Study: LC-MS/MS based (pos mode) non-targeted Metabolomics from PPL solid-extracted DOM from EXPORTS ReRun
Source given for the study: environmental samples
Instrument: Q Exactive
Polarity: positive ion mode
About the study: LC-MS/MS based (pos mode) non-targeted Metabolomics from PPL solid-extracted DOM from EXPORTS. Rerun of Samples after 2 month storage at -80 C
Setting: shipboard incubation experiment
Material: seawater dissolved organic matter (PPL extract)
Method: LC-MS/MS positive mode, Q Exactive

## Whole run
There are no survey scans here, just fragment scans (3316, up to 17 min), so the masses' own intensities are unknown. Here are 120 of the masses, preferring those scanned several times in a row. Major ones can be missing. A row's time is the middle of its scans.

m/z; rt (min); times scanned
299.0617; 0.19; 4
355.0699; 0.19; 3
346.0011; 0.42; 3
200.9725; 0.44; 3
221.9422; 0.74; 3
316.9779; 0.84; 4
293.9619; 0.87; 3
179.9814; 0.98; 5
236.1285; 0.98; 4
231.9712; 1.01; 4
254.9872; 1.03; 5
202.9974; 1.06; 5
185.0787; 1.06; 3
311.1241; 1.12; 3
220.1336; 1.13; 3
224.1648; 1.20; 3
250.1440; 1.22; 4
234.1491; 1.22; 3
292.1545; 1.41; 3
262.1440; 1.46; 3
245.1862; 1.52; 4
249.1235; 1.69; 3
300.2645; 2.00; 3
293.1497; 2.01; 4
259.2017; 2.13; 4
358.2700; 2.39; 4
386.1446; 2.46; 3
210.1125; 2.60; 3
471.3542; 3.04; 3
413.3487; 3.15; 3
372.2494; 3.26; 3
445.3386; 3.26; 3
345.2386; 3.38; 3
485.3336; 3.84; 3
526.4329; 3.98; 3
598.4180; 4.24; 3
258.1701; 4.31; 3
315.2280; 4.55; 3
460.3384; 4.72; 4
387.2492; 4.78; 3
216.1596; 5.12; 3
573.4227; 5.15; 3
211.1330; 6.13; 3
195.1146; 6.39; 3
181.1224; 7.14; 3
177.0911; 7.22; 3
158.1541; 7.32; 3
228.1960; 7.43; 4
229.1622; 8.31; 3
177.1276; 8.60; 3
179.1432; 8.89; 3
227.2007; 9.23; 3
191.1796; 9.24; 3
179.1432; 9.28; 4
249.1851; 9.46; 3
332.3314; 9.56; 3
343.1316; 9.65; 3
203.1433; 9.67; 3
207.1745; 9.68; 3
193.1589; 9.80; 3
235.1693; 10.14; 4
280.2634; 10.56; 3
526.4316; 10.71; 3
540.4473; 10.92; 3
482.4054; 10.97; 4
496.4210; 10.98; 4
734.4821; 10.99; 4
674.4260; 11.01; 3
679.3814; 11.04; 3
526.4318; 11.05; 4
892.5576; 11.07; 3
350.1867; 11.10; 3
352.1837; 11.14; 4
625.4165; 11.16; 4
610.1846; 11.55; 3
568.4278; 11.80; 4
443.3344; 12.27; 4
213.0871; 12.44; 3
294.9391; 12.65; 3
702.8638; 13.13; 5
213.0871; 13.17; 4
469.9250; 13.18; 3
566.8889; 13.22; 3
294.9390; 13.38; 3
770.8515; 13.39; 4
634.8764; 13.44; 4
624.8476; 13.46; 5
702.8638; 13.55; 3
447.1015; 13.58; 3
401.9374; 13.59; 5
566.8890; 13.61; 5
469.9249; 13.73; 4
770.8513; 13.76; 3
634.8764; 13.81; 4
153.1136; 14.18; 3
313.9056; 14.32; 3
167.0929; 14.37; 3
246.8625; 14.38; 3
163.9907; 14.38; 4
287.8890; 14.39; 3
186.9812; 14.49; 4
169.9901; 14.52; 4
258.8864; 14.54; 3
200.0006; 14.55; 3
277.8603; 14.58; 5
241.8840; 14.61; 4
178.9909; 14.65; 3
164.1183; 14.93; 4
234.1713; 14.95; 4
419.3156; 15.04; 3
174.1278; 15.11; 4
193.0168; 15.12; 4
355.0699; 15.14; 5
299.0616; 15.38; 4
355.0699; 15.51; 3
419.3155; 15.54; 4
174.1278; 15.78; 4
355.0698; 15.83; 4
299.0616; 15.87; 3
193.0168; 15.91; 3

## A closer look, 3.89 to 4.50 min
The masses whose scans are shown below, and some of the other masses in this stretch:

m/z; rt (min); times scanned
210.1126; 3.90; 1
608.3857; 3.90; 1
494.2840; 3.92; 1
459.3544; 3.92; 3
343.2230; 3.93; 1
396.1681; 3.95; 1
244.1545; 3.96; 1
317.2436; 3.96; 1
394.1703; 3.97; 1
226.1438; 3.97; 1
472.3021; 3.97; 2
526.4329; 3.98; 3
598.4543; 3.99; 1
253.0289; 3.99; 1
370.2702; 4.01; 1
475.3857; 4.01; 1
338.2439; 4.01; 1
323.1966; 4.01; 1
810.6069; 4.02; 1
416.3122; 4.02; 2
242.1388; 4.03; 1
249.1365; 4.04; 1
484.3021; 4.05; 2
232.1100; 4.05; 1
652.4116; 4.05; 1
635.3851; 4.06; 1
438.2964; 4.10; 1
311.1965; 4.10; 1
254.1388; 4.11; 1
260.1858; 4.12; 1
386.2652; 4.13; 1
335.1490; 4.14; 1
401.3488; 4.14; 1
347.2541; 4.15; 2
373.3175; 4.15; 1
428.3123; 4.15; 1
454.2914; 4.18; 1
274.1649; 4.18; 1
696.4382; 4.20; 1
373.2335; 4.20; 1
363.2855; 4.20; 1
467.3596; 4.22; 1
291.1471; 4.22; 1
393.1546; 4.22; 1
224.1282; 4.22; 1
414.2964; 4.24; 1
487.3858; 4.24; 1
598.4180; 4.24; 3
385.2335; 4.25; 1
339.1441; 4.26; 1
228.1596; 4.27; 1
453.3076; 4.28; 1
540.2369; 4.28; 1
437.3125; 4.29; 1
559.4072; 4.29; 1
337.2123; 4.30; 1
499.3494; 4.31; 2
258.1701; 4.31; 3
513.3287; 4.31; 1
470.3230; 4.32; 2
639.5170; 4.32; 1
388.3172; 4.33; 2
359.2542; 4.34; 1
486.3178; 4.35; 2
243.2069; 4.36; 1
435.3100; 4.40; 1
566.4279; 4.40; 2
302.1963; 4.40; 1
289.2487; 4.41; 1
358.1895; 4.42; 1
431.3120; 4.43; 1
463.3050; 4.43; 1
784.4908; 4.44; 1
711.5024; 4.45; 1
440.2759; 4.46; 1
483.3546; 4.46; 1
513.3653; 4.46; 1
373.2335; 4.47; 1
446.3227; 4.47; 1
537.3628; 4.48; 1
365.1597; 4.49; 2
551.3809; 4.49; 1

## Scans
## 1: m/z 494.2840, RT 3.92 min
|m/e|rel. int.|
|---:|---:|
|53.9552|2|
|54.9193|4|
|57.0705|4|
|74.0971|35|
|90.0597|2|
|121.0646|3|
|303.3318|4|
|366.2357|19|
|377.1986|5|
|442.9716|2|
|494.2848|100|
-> C23H41N3NaO7+; most likely C23H41N3O7 as [M+Na]+. No structure assigned. Another ion of the same compound would help confirm this. Confidence 0.84.
Assigned peaks:
57.0705 C4H9+
74.0971 C4H12N+
121.0646 C8H9O+
494.2848 precursor

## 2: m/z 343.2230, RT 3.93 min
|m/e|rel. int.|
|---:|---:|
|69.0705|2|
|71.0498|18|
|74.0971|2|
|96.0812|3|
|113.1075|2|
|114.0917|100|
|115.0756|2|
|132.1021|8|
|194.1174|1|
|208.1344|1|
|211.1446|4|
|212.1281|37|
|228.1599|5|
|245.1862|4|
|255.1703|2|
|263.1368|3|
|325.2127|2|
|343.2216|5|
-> Composition C17H31N2O5+; not identified further. Confidence 1.00.
Assigned peaks:
71.0498 C4H7O+
114.0917 C6H12NO+
132.1021 C6H14NO2+
211.1446 C11H19N2O2+
212.1281 C11H18NO3+
228.1599 C12H22NO3+
245.1862 C12H25N2O3+ (loss of C5H6O2)
343.2216 precursor

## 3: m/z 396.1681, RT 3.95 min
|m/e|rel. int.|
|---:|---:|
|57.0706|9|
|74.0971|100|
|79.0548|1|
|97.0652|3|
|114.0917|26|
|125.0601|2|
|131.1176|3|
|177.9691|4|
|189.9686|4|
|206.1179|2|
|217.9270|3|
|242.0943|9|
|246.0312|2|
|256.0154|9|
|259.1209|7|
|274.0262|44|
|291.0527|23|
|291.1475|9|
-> Small ions: 114.0917 C6H12NO+, 74.0971 C4H12N+. No confident formula. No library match.

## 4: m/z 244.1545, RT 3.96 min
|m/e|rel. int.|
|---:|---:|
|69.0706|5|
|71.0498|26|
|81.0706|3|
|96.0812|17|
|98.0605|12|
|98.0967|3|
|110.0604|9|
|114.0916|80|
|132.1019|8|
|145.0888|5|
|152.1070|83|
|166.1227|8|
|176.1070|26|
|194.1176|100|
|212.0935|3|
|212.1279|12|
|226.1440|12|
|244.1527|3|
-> Composition C12H22NO4+; not identified further. Confidence 1.00.
Assigned peaks:
69.0706 C5H9+
71.0498 C4H7O+
96.0812 C6H10N+
98.0605 C5H8NO+
110.0604 C6H8NO+
114.0916 C6H12NO+
132.1019 C6H14NO2+
152.1070 C9H14NO+ (loss of C3H8O3)
166.1227 C10H16NO+ (loss of C2H6O3)
176.1070 C11H14NO+
194.1176 C11H16NO2+
212.1279 C11H18NO3+ (loss of CH4O)
226.1440 C12H20NO3+ (loss of H2O)
244.1527 precursor

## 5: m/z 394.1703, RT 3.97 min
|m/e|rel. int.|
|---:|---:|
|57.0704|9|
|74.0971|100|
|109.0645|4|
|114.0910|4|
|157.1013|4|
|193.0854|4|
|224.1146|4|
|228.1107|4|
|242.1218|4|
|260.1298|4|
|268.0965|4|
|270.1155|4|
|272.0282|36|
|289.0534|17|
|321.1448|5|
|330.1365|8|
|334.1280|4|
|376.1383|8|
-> Small ions: 74.0971 C4H12N+, 57.0704 C4H9+. No confident formula. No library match.

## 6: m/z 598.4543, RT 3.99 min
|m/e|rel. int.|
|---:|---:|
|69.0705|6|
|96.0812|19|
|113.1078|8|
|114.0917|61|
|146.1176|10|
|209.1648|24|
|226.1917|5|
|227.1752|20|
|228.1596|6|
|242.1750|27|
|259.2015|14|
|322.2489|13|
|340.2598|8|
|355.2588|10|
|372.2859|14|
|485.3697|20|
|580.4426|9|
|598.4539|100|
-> C31H60N5O6+; most likely C31H59N5O6 as [M+H]+. No structure assigned. Confidence 0.99.
Assigned peaks:
69.0705 C5H9+
96.0812 C6H10N+
113.1078 C6H13N2+
114.0917 C6H12NO+
146.1176 C7H16NO2+
209.1648 C12H21N2O+
226.1917 C12H24N3O+
227.1752 C12H23N2O2+
228.1596 C12H22NO3+
242.1750 C13H24NO3+
340.2598 C18H34N3O3+
355.2588 C17H33N5O3+•
372.2859 C19H38N3O4+
598.4539 precursor
Structure candidates for C31H59N5O6 [M+H]+, most likely first:
18% COC(=O)CCCCCNC(=O)CCCCCNC(=O)CCCCCNC(=O)CCCCCNC(=O)CCCCCN (in silico)
82% not listed

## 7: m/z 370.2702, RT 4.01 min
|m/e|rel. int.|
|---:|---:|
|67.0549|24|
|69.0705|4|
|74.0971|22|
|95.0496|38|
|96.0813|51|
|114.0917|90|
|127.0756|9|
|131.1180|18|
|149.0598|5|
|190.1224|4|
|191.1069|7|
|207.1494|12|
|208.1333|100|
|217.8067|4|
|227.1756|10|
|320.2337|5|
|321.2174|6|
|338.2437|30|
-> C19H36N3O4+; most likely C19H35N3O4 as [M+H]+. No structure assigned. Confidence 0.93.
Assigned peaks:
67.0549 C5H7+
69.0705 C5H9+
74.0971 C4H12N+
95.0496 C6H7O+
96.0813 C6H10N+
114.0917 C6H12NO+
127.0756 C7H11O2+
131.1180 C6H15N2O+
149.0598 C9H9O2+
190.1224 C12H16NO+
191.1069 C12H15O2+
207.1494 C12H19N2O+
208.1333 C12H18NO2+
227.1756 C12H23N2O2+
320.2337 C18H30N3O2+
321.2174 C18H29N2O3+

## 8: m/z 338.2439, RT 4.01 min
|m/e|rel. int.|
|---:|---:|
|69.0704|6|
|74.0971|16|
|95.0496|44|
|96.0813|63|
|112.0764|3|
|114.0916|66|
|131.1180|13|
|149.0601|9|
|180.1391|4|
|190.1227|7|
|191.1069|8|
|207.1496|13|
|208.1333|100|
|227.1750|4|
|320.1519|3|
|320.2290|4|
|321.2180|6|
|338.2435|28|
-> Composition C18H32N3O3+; not identified further. Confidence 1.00.
Assigned peaks:
69.0704 C5H9+
74.0971 C4H12N+
95.0496 C6H7O+
96.0813 C6H10N+
114.0916 C6H12NO+
131.1180 C6H15N2O+
149.0601 C9H9O2+
180.1391 C11H18NO+
190.1227 C12H16NO+
191.1069 C12H15O2+
207.1496 C12H19N2O+
208.1333 C12H18NO2+
321.2180 C18H29N2O3+ (loss of NH3)
338.2435 precursor

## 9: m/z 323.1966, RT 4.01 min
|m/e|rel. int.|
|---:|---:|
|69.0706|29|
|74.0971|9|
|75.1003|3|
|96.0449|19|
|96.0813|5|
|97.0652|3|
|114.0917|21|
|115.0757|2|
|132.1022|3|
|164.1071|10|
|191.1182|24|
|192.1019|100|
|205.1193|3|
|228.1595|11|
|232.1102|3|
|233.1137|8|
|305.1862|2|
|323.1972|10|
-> C17H27N2O4+; most likely C17H26N2O4 as [M+H]+. No structure assigned. Confidence 0.87.
Assigned peaks:
69.0706 C5H9+
74.0971 C4H12N+
96.0449 C5H6NO+
96.0813 C6H10N+
114.0917 C6H12NO+
164.1071 C10H14NO+
191.1182 C11H15N2O+
192.1019 C11H14NO2+
228.1595 C12H22NO3+ (loss of C5H5NO)
323.1972 precursor

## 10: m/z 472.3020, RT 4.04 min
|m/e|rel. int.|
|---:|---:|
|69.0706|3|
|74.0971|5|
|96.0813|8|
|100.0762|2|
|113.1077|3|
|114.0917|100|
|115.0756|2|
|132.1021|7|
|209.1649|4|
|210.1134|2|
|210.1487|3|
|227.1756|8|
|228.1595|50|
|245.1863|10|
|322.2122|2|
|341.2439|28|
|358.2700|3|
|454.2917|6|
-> Appears at about the same time as scan 1, and the two masses fit one molecule, C23H41N3O7, as [M+Na]+ there and [M+H]+ here. That would make the ion C23H42N3O7+.
Assigned peaks:
74.0971 C4H12N+
96.0813 C6H10N+
114.0917 C6H12NO+
132.1021 C6H14NO2+
209.1649 C12H21N2O+
227.1756 C12H23N2O2+
228.1595 C12H22NO3+
245.1863 C12H25N2O3+
341.2439 C18H33N2O4+
454.2917 C23H40N3O6+ (loss of H2O)

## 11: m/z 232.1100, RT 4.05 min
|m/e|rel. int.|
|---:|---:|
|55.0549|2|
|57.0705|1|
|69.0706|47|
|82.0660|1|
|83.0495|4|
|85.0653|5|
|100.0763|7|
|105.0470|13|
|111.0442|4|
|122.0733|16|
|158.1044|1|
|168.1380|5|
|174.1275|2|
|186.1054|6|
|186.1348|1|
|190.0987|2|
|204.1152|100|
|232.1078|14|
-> Composition C11H19ClNO2+; not identified further. Confidence 0.99.
Assigned peaks:
69.0706 C5H9+
83.0495 C5H7O+
85.0653 C5H9O+
100.0763 C5H10NO+
105.0470 C5H10Cl+
122.0733 C5H13ClN+
168.1380 C10H18NO+ (loss of CHClO)
186.1054 C10H17ClN+ (loss of CH2O2)
204.1152 C10H19ClNO+ (loss of CO)

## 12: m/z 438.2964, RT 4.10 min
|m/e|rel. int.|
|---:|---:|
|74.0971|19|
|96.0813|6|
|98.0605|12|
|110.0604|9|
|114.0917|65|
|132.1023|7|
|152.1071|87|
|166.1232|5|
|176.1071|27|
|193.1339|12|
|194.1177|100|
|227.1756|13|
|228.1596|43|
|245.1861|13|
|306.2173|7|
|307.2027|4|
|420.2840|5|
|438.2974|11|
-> C23H40N3O5+; most likely C23H39N3O5 as [M+H]+. No structure assigned. Confidence 0.86.
Assigned peaks:
74.0971 C4H12N+
96.0813 C6H10N+
98.0605 C5H8NO+
110.0604 C6H8NO+
114.0917 C6H12NO+
132.1023 C6H14NO2+
152.1071 C9H14NO+
166.1232 C10H16NO+
176.1071 C11H14NO+
193.1339 C11H17N2O+
194.1177 C11H16NO2+
227.1756 C12H23N2O2+
228.1596 C12H22NO3+
245.1861 C12H25N2O3+
307.2027 C17H27N2O3+
438.2974 precursor

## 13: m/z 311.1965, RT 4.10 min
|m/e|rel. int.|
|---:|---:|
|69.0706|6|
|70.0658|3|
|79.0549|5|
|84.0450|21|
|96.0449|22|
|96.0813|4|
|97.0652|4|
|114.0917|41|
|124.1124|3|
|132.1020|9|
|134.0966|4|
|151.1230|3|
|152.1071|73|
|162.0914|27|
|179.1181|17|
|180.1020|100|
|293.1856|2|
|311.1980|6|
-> Composition C16H27N2O4+; not identified further. Confidence 0.91.
Assigned peaks:
69.0706 C5H9+
79.0549 C6H7+
84.0450 C4H6NO+
96.0449 C5H6NO+
114.0917 C6H12NO+
132.1020 C6H14NO2+
152.1071 C9H14NO+
162.0914 C10H12NO+
179.1181 C10H15N2O+
180.1020 C10H14NO2+
311.1980 precursor

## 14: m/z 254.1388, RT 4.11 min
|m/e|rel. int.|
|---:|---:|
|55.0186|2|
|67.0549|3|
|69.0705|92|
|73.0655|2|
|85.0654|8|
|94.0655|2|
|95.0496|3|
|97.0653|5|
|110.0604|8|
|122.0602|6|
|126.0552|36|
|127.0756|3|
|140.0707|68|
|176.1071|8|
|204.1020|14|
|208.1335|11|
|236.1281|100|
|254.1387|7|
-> C13H20NO4+; most likely C13H19NO4 as [M+H]+. No structure assigned. Confidence 0.86.
Assigned peaks:
69.0705 C5H9+
85.0654 C5H9O+
97.0653 C6H9O+
110.0604 C6H8NO+
122.0602 C7H8NO+
126.0552 C6H8NO2+
140.0707 C7H10NO2+
176.1071 C11H14NO+ (loss of C2H6O3)
204.1020 C12H14NO2+
208.1335 C12H18NO2+ (loss of CH2O2)
236.1281 C13H18NO3+ (loss of H2O)
254.1387 precursor

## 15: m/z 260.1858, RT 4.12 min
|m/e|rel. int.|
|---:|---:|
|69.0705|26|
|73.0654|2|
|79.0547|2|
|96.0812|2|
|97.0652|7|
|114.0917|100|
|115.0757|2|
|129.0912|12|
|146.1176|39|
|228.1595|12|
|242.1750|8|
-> Composition C13H26NO4+; not identified further. Confidence 1.00. Class: Fatty Acyls.
Assigned peaks:
69.0705 C5H9+
97.0652 C6H9O+
114.0917 C6H12NO+
129.0912 C7H13O2+
146.1176 C7H16NO2+
228.1595 C12H22NO3+ (loss of CH4O)
242.1750 C13H24NO3+ (loss of H2O)

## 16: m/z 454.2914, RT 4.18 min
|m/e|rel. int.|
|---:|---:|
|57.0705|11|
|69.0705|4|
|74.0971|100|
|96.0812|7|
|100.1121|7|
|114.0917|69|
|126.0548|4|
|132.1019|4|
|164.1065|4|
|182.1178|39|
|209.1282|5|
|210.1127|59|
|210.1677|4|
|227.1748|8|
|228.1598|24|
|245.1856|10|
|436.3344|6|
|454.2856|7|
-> Composition C23H40N3O6+; not identified further. Another ion of the same compound would help confirm this. Confidence 0.93.
Assigned peaks:
57.0705 C4H9+
74.0971 C4H12N+
96.0812 C6H10N+
100.1121 C6H14N+
114.0917 C6H12NO+
126.0548 C6H8NO2+
132.1019 C6H14NO2+
182.1178 C10H16NO2+
209.1282 C11H17N2O2+
210.1127 C11H16NO3+
228.1598 C12H22NO3+

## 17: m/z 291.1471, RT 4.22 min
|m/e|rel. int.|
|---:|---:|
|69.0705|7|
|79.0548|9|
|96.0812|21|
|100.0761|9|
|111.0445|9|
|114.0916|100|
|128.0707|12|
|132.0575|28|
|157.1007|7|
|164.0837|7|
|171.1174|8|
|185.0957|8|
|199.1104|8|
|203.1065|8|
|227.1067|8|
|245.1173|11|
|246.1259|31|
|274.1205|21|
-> Precursor loses NH3 to 274.1205, CH3NO to 246.1259. Small ions: 171.1174 C13H15+, 128.0707 C6H10NO2+, 114.0916 C6H12NO+, 111.0445 C6H7O2+, 100.0761 C5H10NO+, 96.0812 C6H10N+, 79.0548 C6H7+, 69.0705 C5H9+. Candidate ion formulas, none certain: C17H20N2NaO+, score 0.13; C14H24KN2O2+, score 0.10; C13H24ClN2O3+, score 0.10. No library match.

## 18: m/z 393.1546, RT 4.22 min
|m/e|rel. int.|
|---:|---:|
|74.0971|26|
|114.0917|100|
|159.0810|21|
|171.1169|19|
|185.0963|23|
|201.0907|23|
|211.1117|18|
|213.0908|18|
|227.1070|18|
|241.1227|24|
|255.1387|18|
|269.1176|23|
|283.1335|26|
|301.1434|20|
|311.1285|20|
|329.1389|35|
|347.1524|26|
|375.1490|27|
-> C20H25O8+; most likely C20H24O8 as [M+H]+. No structure assigned. Confidence 0.92.
Assigned peaks:
159.0810 C11H11O+
171.1169 C13H15+
185.0963 C13H13O+
211.1117 C15H15O+
213.0908 C14H13O2+
227.1070 C15H15O2+
241.1227 C16H17O2+
255.1387 C17H19O2+
269.1176 C17H17O3+
283.1335 C18H19O3+
311.1285 C19H19O4+
329.1389 C19H21O5+ (loss of CH2O2 + H2O)

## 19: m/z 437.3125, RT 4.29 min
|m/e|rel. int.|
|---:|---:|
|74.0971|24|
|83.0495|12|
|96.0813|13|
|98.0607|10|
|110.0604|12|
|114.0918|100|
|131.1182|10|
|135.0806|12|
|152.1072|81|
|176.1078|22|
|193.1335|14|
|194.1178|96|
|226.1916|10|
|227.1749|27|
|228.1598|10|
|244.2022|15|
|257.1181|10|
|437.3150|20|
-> C23H41N4O4+; most likely C23H40N4O4 as [M+H]+. No structure assigned. Confidence 0.71.
Assigned peaks:
74.0971 C4H12N+
83.0495 C5H7O+
96.0813 C6H10N+
98.0607 C5H8NO+
110.0604 C6H8NO+
114.0918 C6H12NO+
131.1182 C6H15N2O+
135.0806 C9H11O+
152.1072 C9H14NO+
176.1078 C11H14NO+
193.1335 C11H17N2O+
194.1178 C11H16NO2+
226.1916 C12H24N3O+
228.1598 C12H22NO3+
244.2022 C12H26N3O2+
437.3150 precursor

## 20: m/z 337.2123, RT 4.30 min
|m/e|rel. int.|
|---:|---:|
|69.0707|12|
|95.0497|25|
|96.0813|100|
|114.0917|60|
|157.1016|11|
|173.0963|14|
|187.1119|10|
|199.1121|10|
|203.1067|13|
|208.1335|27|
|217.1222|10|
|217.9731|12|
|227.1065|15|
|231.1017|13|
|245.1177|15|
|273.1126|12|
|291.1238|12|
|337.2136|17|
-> C18H29N2O4+; most likely C18H28N2O4 as [M+H]+. No structure assigned. A better scan would help confirm this. Confidence 0.77.
Assigned peaks:
69.0707 C5H9+
95.0497 C6H7O+
96.0813 C6H10N+
114.0917 C6H12NO+
157.1016 C12H13+
173.0963 C12H13O+
187.1119 C13H15O+
203.1067 C13H15O2+
208.1335 C12H18NO2+
217.1222 C14H17O2+
227.1065 C15H15O2+
245.1177 C15H17O3+
337.2136 precursor

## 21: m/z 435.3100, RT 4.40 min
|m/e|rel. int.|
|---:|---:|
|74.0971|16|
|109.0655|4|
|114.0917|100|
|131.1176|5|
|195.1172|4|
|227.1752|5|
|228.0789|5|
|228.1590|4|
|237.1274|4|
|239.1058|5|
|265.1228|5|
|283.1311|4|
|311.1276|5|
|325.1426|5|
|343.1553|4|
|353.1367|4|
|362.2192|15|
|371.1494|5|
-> Small ions: 114.0917 C6H12NO+, 74.0971 C4H12N+. No confident formula. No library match.

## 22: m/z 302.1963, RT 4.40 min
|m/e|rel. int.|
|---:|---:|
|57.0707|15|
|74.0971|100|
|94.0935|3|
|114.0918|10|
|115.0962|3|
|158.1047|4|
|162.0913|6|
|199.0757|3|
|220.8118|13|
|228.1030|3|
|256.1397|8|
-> Ion formula probably C15H28NO5+. A better scan would help confirm this. Confidence 0.77.
Assigned peaks:
57.0707 C4H9+
74.0971 C4H12N+
114.0918 C6H12NO+
162.0913 C10H12NO+

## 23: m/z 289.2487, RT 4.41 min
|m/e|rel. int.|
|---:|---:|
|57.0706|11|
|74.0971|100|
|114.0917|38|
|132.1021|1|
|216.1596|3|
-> Candidate ion formulas, none certain: C15H33N2O3+, score 0.76. If right, neutral C15H32N2O3, [M+H]+. If C15H33N2O3+: fragment formulas: 114.0917 C6H12NO+, 74.0971 C4H12N+, 57.0706 C4H9+. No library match.

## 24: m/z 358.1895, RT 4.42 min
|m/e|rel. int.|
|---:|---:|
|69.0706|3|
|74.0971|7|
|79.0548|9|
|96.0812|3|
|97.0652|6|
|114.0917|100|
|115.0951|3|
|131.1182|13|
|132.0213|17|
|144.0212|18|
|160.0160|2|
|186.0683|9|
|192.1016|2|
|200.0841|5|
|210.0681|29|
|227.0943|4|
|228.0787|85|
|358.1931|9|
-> Small ions: 131.1182 C6H15N2O+, 114.0917 C6H12NO+, 97.0652 C6H9O+, 79.0548 C6H7+, 74.0971 C4H12N+. Candidate ion formulas, none certain: C17H29ClN3O3+, score 0.13. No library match.

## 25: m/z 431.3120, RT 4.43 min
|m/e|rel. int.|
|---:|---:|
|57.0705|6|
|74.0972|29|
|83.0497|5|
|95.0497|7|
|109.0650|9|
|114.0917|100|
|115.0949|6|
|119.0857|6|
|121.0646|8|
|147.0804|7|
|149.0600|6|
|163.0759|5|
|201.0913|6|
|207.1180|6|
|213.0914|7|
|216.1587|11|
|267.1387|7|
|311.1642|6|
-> [2M+H]+ of C11H21NO3; a weak lead is 6-(pentanoylamino)hexanoic acid, CCCCC(=O)NCCCCCC(=O)O or something close to it. Another ion of the same compound would help confirm this. Confidence 0.51.
Assigned peaks:
57.0705 C4H9+
74.0972 C4H12N+
83.0497 C5H7O+
95.0497 C6H7O+
109.0650 C7H9O+
114.0917 C6H12NO+
119.0857 C9H11+
121.0646 C8H9O+
147.0804 C10H11O+
149.0600 C9H9O2+
163.0759 C10H11O2+
201.0913 C13H13O2+
207.1180 C16H15+
213.0914 C14H13O2+

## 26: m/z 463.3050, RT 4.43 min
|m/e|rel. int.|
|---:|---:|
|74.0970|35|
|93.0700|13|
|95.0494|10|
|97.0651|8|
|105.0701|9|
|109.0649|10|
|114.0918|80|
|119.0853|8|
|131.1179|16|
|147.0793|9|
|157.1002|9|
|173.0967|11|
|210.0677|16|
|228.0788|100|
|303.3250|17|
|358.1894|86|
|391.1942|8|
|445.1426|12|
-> Small ions: 131.1179 C6H15N2O+, 114.0918 C6H12NO+, 109.0649 C7H9O+, 105.0701 C8H9+, 97.0651 C6H9O+, 95.0494 C6H7O+, 93.0700 C7H9+, 74.0970 C4H12N+. No confident formula. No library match.

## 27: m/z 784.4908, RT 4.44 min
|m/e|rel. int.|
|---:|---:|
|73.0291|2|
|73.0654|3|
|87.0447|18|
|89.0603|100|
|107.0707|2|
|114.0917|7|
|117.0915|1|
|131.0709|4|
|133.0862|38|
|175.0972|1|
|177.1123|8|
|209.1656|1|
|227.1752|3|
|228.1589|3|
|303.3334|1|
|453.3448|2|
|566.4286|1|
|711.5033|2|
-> [M+NH4]+ of C34H70O18, probably HO-PEG17-OH, OCCOCCOCCOCCOCCOCCOCCOCCOCCOCCOCCOCCOCCOCCOCCOCCOCCO. Confidence 0.87.
Assigned peaks:
87.0447 C4H7O2+
89.0603 C4H9O2+
131.0709 C6H11O3+
133.0862 C6H13O3+
177.1123 C8H17O4+
Structure candidates for C34H70O18 [M+NH4]+, most likely first:
87% HO-PEG17-OH, OCCOCCOCCOCCOCCOCCOCCOCCOCCOCCOCCOCCOCCOCCOCCOCCOCCO
13% not listed

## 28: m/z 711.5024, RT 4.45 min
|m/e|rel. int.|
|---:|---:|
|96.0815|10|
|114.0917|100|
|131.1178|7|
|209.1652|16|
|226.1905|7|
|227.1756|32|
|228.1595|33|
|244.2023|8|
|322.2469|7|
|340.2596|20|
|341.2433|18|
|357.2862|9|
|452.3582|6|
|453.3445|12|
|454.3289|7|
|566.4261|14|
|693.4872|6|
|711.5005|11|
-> Ion formula probably C36H67N6O8+. Confidence 0.60.
Assigned peaks:
96.0815 C6H10N+
114.0917 C6H12NO+
131.1178 C6H15N2O+
209.1652 C12H21N2O+
227.1756 C12H23N2O2+
228.1595 C12H22NO3+
244.2023 C12H26N3O2+
341.2433 C16H31N5O3+•
357.2862 C18H37N4O3+
454.3289 C24H44N3O5+
711.5005 precursor
Structure candidates for C36H66N6O8 [M+H]+, most likely first:
10% NC(=O)CCCCCNC(=O)CCCCCNC(=O)CCCCCNC(=O)CCCCCNC(=O)CCCCCNC(=O)CCCCC(=O)O (in silico)
90% not listed

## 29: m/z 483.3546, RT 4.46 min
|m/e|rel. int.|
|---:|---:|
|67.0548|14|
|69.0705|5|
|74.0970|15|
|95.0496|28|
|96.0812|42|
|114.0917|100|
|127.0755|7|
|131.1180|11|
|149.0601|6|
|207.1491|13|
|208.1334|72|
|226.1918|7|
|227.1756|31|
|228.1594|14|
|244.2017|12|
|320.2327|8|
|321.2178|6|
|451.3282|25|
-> C25H47N4O5+; most likely C25H46N4O5 as [M+H]+. No structure assigned. Confidence 0.87.
Assigned peaks:
67.0548 C5H7+
69.0705 C5H9+
74.0970 C4H12N+
95.0496 C6H7O+
96.0812 C6H10N+
114.0917 C6H12NO+
127.0755 C7H11O2+
131.1180 C6H15N2O+
149.0601 C9H9O2+
207.1491 C12H19N2O+
208.1334 C12H18NO2+
226.1918 C12H24N3O+
227.1756 C12H23N2O2+
228.1594 C12H22NO3+
321.2178 C18H29N2O3+
451.3282 C24H43N4O4+ (loss of CH4O)

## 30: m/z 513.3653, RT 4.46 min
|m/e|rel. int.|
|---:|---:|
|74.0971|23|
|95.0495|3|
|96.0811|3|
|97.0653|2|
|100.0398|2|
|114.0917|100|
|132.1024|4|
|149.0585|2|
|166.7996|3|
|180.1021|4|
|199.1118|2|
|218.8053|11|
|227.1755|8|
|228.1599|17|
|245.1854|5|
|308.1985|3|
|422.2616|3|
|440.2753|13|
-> C26H49N4O6+; most likely C26H48N4O6 as [M+H]+. No structure assigned. Confidence 0.73.
Assigned peaks:
74.0971 C4H12N+
114.0917 C6H12NO+
227.1755 C12H23N2O2+
228.1599 C12H22NO3+
Structure candidates for C26H48N4O6 [M+H]+, most likely first:
7% CCCCNC(=O)CCC(=O)NCCCCCC(=O)NCCCCCC(=O)NCCCCCC(=O)O (in silico)
5% CC(=O)NCCCCCC(=O)NCCCCCC(=O)NCCCCCC(=O)NCCCCCC(=O)O
88% not listed

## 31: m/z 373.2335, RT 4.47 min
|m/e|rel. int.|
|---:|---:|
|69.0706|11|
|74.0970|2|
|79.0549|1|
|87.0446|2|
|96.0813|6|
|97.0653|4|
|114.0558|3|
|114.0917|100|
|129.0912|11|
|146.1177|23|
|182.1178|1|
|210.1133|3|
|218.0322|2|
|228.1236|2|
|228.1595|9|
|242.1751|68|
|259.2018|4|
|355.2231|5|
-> C18H33N2O6+; most likely C18H32N2O6 as [M+H]+. No structure assigned. Confidence 1.00. Class: Fatty Acyls.
Assigned peaks:
69.0706 C5H9+
96.0813 C6H10N+
97.0653 C6H9O+
114.0917 C6H12NO+
129.0912 C7H13O2+
146.1177 C7H16NO2+
228.1595 C12H22NO3+
242.1751 C13H24NO3+
355.2231 C18H31N2O5+ (loss of H2O)
Structure candidates for C18H32N2O6 [M+H]+, most likely first:
18% COC(=O)CCCCCNC(=O)CCCCCNC(=O)CCCC(=O)O (in silico)
82% not listed

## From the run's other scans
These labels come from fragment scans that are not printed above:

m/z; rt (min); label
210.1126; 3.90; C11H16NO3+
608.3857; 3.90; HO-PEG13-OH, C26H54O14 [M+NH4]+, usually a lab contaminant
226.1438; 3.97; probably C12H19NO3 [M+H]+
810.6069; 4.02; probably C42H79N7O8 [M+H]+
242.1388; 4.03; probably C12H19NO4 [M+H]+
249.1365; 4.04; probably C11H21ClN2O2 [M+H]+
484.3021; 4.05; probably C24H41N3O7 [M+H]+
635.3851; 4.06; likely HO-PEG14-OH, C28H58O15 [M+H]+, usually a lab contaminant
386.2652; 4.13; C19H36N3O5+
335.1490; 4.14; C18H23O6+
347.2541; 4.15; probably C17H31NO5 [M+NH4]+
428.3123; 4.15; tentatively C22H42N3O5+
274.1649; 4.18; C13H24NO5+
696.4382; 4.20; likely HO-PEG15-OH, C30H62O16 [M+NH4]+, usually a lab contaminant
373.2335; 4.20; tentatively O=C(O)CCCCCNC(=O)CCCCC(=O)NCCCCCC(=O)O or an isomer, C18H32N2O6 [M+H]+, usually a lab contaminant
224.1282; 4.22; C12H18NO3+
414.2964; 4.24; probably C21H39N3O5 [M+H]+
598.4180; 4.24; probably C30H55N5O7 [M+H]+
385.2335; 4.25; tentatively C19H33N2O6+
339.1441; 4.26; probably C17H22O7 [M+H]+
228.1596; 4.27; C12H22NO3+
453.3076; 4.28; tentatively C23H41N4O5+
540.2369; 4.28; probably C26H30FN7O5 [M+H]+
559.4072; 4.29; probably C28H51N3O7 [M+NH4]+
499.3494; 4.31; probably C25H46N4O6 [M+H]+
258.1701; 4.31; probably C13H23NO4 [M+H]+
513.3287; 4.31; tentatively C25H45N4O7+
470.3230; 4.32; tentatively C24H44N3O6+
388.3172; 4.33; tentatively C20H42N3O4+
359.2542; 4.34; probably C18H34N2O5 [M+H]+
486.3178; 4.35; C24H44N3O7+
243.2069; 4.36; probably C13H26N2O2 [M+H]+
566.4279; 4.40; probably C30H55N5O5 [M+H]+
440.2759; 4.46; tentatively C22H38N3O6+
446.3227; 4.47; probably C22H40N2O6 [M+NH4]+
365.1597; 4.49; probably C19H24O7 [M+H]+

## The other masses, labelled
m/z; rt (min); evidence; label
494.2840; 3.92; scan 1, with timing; probably [M+Na]+ of the molecule that gives 472.3021 (C23H41N3O7)
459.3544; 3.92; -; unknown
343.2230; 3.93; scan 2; C17H31N2O5+
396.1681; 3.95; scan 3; unknown
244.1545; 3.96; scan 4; C12H22NO4+
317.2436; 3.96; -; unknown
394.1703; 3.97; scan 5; unknown
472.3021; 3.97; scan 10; probably C23H41N3O7 [M+H]+
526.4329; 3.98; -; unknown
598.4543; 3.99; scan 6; probably C31H59N5O6 [M+H]+
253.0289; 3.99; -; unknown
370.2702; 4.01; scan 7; probably C19H35N3O4 [M+H]+
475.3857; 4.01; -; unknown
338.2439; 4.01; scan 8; C18H32N3O3+
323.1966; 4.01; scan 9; probably C17H26N2O4 [M+H]+
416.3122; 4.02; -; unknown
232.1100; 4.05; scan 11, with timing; probably [M+H-NH3]+ of the molecule that gives 249.1365 (C11H21ClN2O2)
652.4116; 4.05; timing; probably [M+NH4]+ of the molecule that gives 635.3851 (likely HO-PEG14-OH), usually a lab contaminant
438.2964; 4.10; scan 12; probably C23H39N3O5 [M+H]+
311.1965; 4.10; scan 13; C16H27N2O4+
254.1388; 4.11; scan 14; probably C13H19NO4 [M+H]+
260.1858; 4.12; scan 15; C13H26NO4+
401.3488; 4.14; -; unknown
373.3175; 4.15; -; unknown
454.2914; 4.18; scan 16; probably C23H40N3O6+
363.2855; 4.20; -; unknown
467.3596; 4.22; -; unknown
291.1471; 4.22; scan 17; unknown
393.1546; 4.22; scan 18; probably C20H24O8 [M+H]+
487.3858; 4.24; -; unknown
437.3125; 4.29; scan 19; probably C23H40N4O4 [M+H]+
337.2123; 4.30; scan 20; probably C18H28N2O4 [M+H]+
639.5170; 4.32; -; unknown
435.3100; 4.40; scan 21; unknown
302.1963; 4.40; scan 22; tentatively C15H28NO5+
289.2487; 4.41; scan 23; unknown
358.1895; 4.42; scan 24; unknown
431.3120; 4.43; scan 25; tentatively 6-(pentanoylamino)hexanoic acid or an isomer, C11H21NO3 [2M+H]+
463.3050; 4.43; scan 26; unknown
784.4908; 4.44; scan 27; likely HO-PEG17-OH, C34H70O18 [M+NH4]+, usually a lab contaminant
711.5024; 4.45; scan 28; tentatively C36H67N6O8+
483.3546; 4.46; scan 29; probably C25H46N4O5 [M+H]+
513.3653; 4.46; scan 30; probably C26H48N4O6 [M+H]+
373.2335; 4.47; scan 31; probably C18H32N2O6 [M+H]+
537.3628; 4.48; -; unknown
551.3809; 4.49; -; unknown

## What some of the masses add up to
- At 3.97 min, 2 masses probably come from one molecule, C23H41N3O7: 472.3021 [M+H]+ and 494.2840 [M+Na]+.
- At 4.04 min, 2 masses probably come from one molecule, C11H21ClN2O2: 249.1365 [M+H]+ and 232.1100 [M+H-NH3]+.
- At 4.06 min, 2 masses probably come from one molecule, likely HO-PEG14-OH (C28H58O15), usually a lab contaminant: 635.3851 [M+H]+ and 652.4116 [M+NH4]+.